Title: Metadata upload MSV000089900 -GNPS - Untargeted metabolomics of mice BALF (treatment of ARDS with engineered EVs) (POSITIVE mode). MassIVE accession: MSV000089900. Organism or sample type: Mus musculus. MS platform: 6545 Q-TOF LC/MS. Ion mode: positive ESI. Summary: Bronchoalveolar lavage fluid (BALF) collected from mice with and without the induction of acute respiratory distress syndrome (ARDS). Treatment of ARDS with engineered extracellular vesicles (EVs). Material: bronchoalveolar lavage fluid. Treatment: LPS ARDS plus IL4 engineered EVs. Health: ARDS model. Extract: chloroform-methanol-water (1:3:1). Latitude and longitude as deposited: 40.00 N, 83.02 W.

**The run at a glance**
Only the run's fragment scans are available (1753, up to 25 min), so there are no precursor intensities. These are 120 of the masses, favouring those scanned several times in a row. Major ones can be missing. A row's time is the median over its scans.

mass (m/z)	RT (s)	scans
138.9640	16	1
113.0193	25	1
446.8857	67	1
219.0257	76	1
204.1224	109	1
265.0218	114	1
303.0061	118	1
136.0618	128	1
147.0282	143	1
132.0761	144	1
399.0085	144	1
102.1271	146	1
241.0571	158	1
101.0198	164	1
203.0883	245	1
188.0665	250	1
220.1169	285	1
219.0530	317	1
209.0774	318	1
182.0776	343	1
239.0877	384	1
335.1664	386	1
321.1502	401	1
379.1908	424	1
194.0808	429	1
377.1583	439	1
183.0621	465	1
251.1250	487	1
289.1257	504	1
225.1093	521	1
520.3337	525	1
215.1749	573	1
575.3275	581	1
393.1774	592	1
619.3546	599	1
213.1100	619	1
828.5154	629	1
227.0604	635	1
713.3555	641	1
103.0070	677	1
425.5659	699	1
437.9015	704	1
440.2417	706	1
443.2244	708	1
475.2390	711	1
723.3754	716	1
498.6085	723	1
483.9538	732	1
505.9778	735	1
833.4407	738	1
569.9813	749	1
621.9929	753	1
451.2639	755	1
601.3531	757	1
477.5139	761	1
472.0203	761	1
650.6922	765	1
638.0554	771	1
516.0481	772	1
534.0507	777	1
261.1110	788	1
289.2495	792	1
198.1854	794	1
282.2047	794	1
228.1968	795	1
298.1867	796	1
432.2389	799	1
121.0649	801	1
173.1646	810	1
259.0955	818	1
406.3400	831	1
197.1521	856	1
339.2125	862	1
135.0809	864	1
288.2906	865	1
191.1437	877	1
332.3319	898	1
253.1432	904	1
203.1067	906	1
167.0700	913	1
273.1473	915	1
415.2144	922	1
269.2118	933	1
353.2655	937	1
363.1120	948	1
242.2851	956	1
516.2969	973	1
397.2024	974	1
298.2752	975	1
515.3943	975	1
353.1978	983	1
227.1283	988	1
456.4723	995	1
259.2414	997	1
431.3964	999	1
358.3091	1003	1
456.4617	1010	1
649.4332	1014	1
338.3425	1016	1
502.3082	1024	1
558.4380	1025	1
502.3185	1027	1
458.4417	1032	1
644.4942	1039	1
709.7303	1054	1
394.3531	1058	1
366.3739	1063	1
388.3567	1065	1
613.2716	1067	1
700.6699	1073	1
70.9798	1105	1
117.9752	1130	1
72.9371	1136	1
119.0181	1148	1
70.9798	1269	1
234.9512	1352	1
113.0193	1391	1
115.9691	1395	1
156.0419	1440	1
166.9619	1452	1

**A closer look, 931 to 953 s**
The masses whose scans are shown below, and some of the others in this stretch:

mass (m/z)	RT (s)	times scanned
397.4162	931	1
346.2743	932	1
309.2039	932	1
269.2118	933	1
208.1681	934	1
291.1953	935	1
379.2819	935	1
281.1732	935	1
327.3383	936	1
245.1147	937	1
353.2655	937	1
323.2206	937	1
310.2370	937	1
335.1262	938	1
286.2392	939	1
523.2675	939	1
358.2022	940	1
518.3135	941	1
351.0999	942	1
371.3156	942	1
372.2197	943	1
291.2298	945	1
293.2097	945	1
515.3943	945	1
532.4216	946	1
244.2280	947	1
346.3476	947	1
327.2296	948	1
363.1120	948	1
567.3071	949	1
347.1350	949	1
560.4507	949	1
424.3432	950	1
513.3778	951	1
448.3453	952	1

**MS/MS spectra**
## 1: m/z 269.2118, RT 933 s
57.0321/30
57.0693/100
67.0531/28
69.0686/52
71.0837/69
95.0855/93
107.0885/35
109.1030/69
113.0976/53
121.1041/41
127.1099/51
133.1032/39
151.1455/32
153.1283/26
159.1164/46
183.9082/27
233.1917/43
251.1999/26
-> Tentative composition C16H29O3+. (p = 0.81).
Fragment ions:
- 57.0321 = C3H5O+
- 57.0693 = C4H9+
- 67.0531 = C5H7+
- 69.0686 = C5H9+
- 71.0837 = C5H11+
- 95.0855 = C7H11+
- 113.0976 = C7H13O+
- 127.1099 = C8H15O+
- 153.1283 = C10H17O+
- 233.1917 = C16H25O+ (loss of 2 H2O)
- 251.1999 = C16H27O2+ (loss of H2O)

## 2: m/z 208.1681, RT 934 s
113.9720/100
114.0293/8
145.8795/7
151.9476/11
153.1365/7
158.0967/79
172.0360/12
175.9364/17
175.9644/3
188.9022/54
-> Tentative composition C11H23NNaO+. Another ion of the same compound would help confirm this. Some main peaks are unassigned, so the spectrum may be mixed.

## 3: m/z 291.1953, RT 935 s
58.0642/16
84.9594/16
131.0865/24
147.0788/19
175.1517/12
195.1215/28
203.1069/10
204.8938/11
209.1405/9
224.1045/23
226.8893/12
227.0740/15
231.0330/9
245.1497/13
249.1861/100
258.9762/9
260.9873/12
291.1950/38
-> Tentative composition C18H27O3+.

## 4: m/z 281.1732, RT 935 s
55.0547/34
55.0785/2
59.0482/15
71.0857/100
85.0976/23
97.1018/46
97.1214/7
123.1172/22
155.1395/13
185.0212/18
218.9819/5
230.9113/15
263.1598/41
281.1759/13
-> Tentative composition C16H25O4+. (p = 0.79).
Fragment ions:
- 55.0547 = C4H7+
- 59.0482 = C3H7O+
- 71.0857 = C5H11+
- 97.1018 = C7H13+
- 123.1172 = C9H15+
- 281.1759 = precursor

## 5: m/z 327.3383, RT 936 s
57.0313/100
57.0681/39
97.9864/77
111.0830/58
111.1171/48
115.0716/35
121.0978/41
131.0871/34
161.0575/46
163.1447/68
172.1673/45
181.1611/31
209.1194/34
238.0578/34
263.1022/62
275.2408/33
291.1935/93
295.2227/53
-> Unknown.

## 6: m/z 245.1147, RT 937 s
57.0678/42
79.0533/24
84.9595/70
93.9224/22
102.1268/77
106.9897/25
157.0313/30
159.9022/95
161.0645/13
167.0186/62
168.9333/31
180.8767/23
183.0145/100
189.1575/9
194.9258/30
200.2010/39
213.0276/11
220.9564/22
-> Unknown.

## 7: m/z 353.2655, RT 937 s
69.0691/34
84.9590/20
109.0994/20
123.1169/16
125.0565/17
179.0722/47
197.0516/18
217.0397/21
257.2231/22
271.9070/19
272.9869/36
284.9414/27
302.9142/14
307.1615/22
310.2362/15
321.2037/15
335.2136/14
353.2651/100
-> Tentative composition C19H38NaO4+. Another ion of the same compound would help confirm this. Some main peaks are unassigned, so the spectrum may be mixed.

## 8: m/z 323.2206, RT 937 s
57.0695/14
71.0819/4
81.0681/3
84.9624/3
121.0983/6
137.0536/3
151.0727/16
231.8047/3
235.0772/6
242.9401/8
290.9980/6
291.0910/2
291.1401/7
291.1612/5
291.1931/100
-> Losses from the precursor: CH4O to 291.1931.

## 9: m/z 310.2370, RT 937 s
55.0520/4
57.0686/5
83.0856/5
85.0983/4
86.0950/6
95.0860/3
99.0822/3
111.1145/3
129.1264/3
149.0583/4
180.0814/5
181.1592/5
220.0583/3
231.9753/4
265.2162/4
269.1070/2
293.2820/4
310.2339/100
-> Tentative composition C18H32NO3+.

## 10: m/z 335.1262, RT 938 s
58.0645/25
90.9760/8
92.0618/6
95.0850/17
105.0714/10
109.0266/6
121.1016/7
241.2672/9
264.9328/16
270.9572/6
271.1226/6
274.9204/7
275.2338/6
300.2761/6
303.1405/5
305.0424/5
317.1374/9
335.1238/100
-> No annotation.

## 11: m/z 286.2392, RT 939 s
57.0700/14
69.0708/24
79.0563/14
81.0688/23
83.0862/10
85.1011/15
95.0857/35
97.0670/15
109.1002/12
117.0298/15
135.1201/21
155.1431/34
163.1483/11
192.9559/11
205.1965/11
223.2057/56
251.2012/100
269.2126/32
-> C16H32NO3+; most likely C16H28O3 as [M+NH4]+. No structure assigned. (p = 0.92).
Fragment ions:
- 57.0700 = C4H9+
- 69.0708 = C5H9+
- 81.0688 = C6H9+
- 83.0862 = C6H11+
- 85.1011 = C6H13+
- 95.0857 = C7H11+
- 109.1002 = C8H13+
- 155.1431 = C10H19O+
- 205.1965 = C15H25+
- 223.2057 = C15H27O+ (loss of CH5NO2)
- 251.2012 = C16H27O2+ (loss of H2O + NH3)
- 269.2126 = C16H29O3+ (loss of NH3)

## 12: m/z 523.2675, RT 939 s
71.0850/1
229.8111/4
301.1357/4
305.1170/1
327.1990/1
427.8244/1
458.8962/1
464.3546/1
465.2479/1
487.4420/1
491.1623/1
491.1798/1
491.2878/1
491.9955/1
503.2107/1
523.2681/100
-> Tentative composition C29H40NaO7+. Another ion of the same compound would help confirm this.

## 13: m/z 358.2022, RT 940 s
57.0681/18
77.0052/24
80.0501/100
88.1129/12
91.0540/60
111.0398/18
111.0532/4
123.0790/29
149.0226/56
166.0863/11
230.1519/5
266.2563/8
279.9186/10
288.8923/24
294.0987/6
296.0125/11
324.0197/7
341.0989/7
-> Tentative composition C21H28NO4+. This scan alone may not settle the call. (p = 0.85).
Fragment ions:
- 57.0681 = C4H9+
- 80.0501 = C5H6N+
- 88.1129 = C5H14N+
- 91.0540 = C7H7+
- 123.0790 = C8H11O+
- 149.0226 = C8H5O3+
- 166.0863 = C9H12NO2+
- 230.1519 = C15H20NO+

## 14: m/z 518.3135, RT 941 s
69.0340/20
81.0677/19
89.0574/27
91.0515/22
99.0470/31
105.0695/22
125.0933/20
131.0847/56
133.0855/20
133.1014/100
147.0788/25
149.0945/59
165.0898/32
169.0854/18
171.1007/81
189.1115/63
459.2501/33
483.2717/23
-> Tentative composition C29H44NO7+. This scan alone may not settle the call. (p = 0.70).
Fragment ions:
- 69.0340 = C4H5O+
- 105.0695 = C8H9+
- 131.0847 = C10H11+
- 133.1014 = C10H13+
- 147.0788 = C10H11O+
- 149.0945 = C10H13O+
- 165.0898 = C10H13O2+
- 169.0854 = C9H13O3+
- 171.1007 = C9H15O3+
- 189.1115 = C9H17O4+
- 483.2717 = C29H39O6+ (loss of H2O + NH3)

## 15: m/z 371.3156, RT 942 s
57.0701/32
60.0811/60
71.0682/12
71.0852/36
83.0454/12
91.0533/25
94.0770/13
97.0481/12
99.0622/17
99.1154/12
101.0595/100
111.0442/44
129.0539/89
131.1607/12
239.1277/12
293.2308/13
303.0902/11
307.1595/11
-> Composition C22H43O4+; not identified further. (p = 0.92).
Fragment ions:
- 57.0701 = C4H9+
- 71.0852 = C5H11+
- 91.0533 = C7H7+
- 99.1154 = C7H15+
- 101.0595 = C5H9O2+
- 111.0442 = C6H7O2+
- 129.0539 = C6H9O3+

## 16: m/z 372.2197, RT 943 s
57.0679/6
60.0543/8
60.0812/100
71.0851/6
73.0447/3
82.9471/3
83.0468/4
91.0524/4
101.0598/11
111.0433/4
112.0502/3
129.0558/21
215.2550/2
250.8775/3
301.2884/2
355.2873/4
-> No annotation.

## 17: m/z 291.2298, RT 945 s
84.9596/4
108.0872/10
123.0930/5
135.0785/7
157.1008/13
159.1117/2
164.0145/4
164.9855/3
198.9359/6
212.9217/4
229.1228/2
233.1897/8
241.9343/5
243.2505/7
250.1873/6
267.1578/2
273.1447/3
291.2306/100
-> Tentative composition C17H32NaO2+. Another ion of the same compound would help confirm this.

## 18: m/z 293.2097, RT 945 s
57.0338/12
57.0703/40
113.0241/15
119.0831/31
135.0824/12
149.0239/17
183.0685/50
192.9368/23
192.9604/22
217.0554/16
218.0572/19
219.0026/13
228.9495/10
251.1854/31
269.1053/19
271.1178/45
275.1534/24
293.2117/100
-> No annotation.

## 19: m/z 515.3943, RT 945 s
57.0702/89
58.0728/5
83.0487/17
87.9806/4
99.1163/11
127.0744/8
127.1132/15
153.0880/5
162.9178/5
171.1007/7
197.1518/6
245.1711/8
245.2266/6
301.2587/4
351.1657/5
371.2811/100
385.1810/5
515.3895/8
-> C29H55O7+; most likely C29H54O7 as [M+H]+. No structure assigned. (p = 0.95). Class: Fatty Acyls.
Fragment ions:
- 57.0702 = C4H9+
- 83.0487 = C5H7O+
- 99.1163 = C7H15+
- 127.0744 = C7H11O2+
- 127.1132 = C8H15O+
- 171.1007 = C9H15O3+
- 197.1518 = C12H21O2+
- 245.2266 = C18H29+
- 371.2811 = C21H39O5+
- 515.3895 = precursor
Chance of each structure for C29H54O7 [M+H]+:
- CCCCC(CC)C(=O)OCC(CO)(COC(=O)C(CC)CCCC)COC(=O)C(CC)CCCC: 0.23
- CCCC(CCC)C(=O)OCC(CO)(COC(=O)C(CCC)CCC)COC(=O)C(CCC)CCC (in silico): 0.08
- not listed: 0.69

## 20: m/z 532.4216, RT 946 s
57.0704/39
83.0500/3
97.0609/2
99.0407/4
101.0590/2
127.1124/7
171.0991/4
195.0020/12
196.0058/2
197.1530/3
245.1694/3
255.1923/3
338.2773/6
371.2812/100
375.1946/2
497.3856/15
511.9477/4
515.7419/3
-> Comes out with scan 19, and together they fit one molecule, C29H54O7, as [M+H]+ there and [M+NH4]+ here. The ion is then C29H58NO7+.
Fragment ions:
- 57.0704 = C4H9+
- 127.1124 = C8H15O+
- 371.2812 = C21H39O5+
- 497.3856 = C29H53O6+ (loss of H2O + NH3)
Chance of each structure for C29H54O7 [M+NH4]+:
- CCCCC(CC)C(=O)OCC(CO)(COC(=O)C(CC)CCCC)COC(=O)C(CC)CCCC: 0.39
- CCCC(CCC)C(=O)OCC(CO)(COC(=O)C(CCC)CCC)COC(=O)C(CCC)CCC (in silico): 0.05
- CCCCCCCC(=O)OCC(CO)(COC(=O)CCCCCCC)COC(=O)CCCCCCC: 0.03
- not listed: 0.53

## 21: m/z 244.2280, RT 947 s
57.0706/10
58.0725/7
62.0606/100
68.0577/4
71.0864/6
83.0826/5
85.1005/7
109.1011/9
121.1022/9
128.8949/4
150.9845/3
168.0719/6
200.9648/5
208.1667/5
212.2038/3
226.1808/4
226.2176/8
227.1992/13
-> C14H30NO2+; most likely C14H29NO2 as [M+H]+. No structure assigned. This scan alone may not settle the call. (p = 0.83).
Fragment ions:
- 57.0706 = C4H9+
- 62.0606 = C2H8NO+
- 71.0864 = C5H11+
- 85.1005 = C6H13+
- 109.1011 = C8H13+
- 121.1022 = C9H13+
- 226.2176 = C14H28NO+ (loss of H2O)
- 227.1992 = C14H27O2+ (loss of NH3)
Chance of each structure for C14H29NO2 [M+H]+:
- N-lauroylethanolamine, CCCCCCCCCCCC(=O)NCCO: 0.27
- not listed: 0.73

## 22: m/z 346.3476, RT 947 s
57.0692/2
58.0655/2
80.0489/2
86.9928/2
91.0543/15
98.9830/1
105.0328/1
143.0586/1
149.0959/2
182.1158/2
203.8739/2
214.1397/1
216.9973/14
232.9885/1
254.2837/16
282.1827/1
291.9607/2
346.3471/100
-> Tentatively benzyl-dimethyl-pentadecylazanium, CCCCCCCCCCCCCCC[N+](C)(C)Cc1ccccc1 or a related isomer (C24H44N, [M]+). (p = 0.66). Class: Benzene and substituted derivatives.
Fragment ions:
- 57.0692 = C4H9+
- 58.0655 = C3H8N+
- 80.0489 = C5H6N+
- 91.0543 = C7H7+
- 254.2837 = C17H36N+ (loss of C7H8)
- 346.3471 = precursor

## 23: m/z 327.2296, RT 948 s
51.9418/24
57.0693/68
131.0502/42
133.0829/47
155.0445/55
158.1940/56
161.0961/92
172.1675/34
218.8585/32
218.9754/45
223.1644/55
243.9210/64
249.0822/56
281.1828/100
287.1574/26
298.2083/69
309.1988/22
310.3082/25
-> Composition C20H32NaO2+; not identified further. Another ion of the same compound would help confirm this.

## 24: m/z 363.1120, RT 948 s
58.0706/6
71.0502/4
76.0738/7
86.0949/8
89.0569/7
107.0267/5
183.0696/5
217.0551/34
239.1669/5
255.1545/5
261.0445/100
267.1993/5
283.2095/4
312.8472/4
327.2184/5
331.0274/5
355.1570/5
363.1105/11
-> Losses from the precursor: C6H10O4 to 217.0551.

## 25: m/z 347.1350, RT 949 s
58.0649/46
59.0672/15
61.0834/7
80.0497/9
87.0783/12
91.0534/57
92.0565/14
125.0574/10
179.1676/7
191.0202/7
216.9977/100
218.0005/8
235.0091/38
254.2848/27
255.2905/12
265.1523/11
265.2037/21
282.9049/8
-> Ranked ion formulas (unconfirmed): C16H19N4O5+ 0.12.

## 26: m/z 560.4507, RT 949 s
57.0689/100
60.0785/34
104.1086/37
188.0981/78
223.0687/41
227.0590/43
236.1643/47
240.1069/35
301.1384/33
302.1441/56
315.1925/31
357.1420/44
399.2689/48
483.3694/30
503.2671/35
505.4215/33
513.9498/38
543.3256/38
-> Unassigned.

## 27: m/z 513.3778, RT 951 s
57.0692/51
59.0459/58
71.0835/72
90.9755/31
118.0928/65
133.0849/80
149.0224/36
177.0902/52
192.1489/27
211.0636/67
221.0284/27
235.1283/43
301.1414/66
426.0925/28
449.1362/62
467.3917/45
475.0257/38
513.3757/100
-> Unknown.

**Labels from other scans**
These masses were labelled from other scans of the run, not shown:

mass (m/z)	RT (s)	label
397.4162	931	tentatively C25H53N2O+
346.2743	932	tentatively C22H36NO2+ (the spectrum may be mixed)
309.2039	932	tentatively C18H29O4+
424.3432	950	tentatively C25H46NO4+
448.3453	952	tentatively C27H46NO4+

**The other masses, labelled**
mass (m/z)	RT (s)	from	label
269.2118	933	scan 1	tentatively C16H29O3+
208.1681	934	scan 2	tentatively C11H23NNaO+ (the spectrum may be mixed)
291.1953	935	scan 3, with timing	tentatively C18H27O3+, though it may just be [M+Na]+ of the molecule that gives 286.2392 (C16H28O3)
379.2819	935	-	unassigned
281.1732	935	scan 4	tentatively C16H25O4+
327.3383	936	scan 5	unassigned
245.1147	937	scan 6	unassigned
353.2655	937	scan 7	tentatively C19H38NaO4+ (the spectrum may be mixed)
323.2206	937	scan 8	unassigned
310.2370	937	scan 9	tentatively C18H32NO3+
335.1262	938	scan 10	unassigned
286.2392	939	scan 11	probably C16H28O3 [M+NH4]+
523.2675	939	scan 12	tentatively C29H40NaO7+
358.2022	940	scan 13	tentatively C21H28NO4+
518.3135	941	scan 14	tentatively C29H44NO7+
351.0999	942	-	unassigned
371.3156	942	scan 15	C22H43O4+
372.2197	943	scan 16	unassigned
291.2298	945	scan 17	tentatively C17H32NaO2+
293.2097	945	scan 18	unassigned
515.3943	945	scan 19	probably C29H54O7 [M+H]+
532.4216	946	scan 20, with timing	probably [M+NH4]+ of the molecule that gives 515.3943 (C29H54O7)
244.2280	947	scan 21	probably C14H29NO2 [M+H]+
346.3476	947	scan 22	tentatively benzyl-dimethyl-pentadecylazanium or an isomer, C24H44N [M]+, usually a lab contaminant
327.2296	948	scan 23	probably C20H32NaO2+
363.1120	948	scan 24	unassigned
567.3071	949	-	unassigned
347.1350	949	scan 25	unassigned
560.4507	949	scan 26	unassigned
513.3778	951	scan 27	unassigned

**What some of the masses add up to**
- At 945 s, 2 masses probably come from one molecule, C29H54O7: 515.3943 [M+H]+ and 532.4216 [M+NH4]+.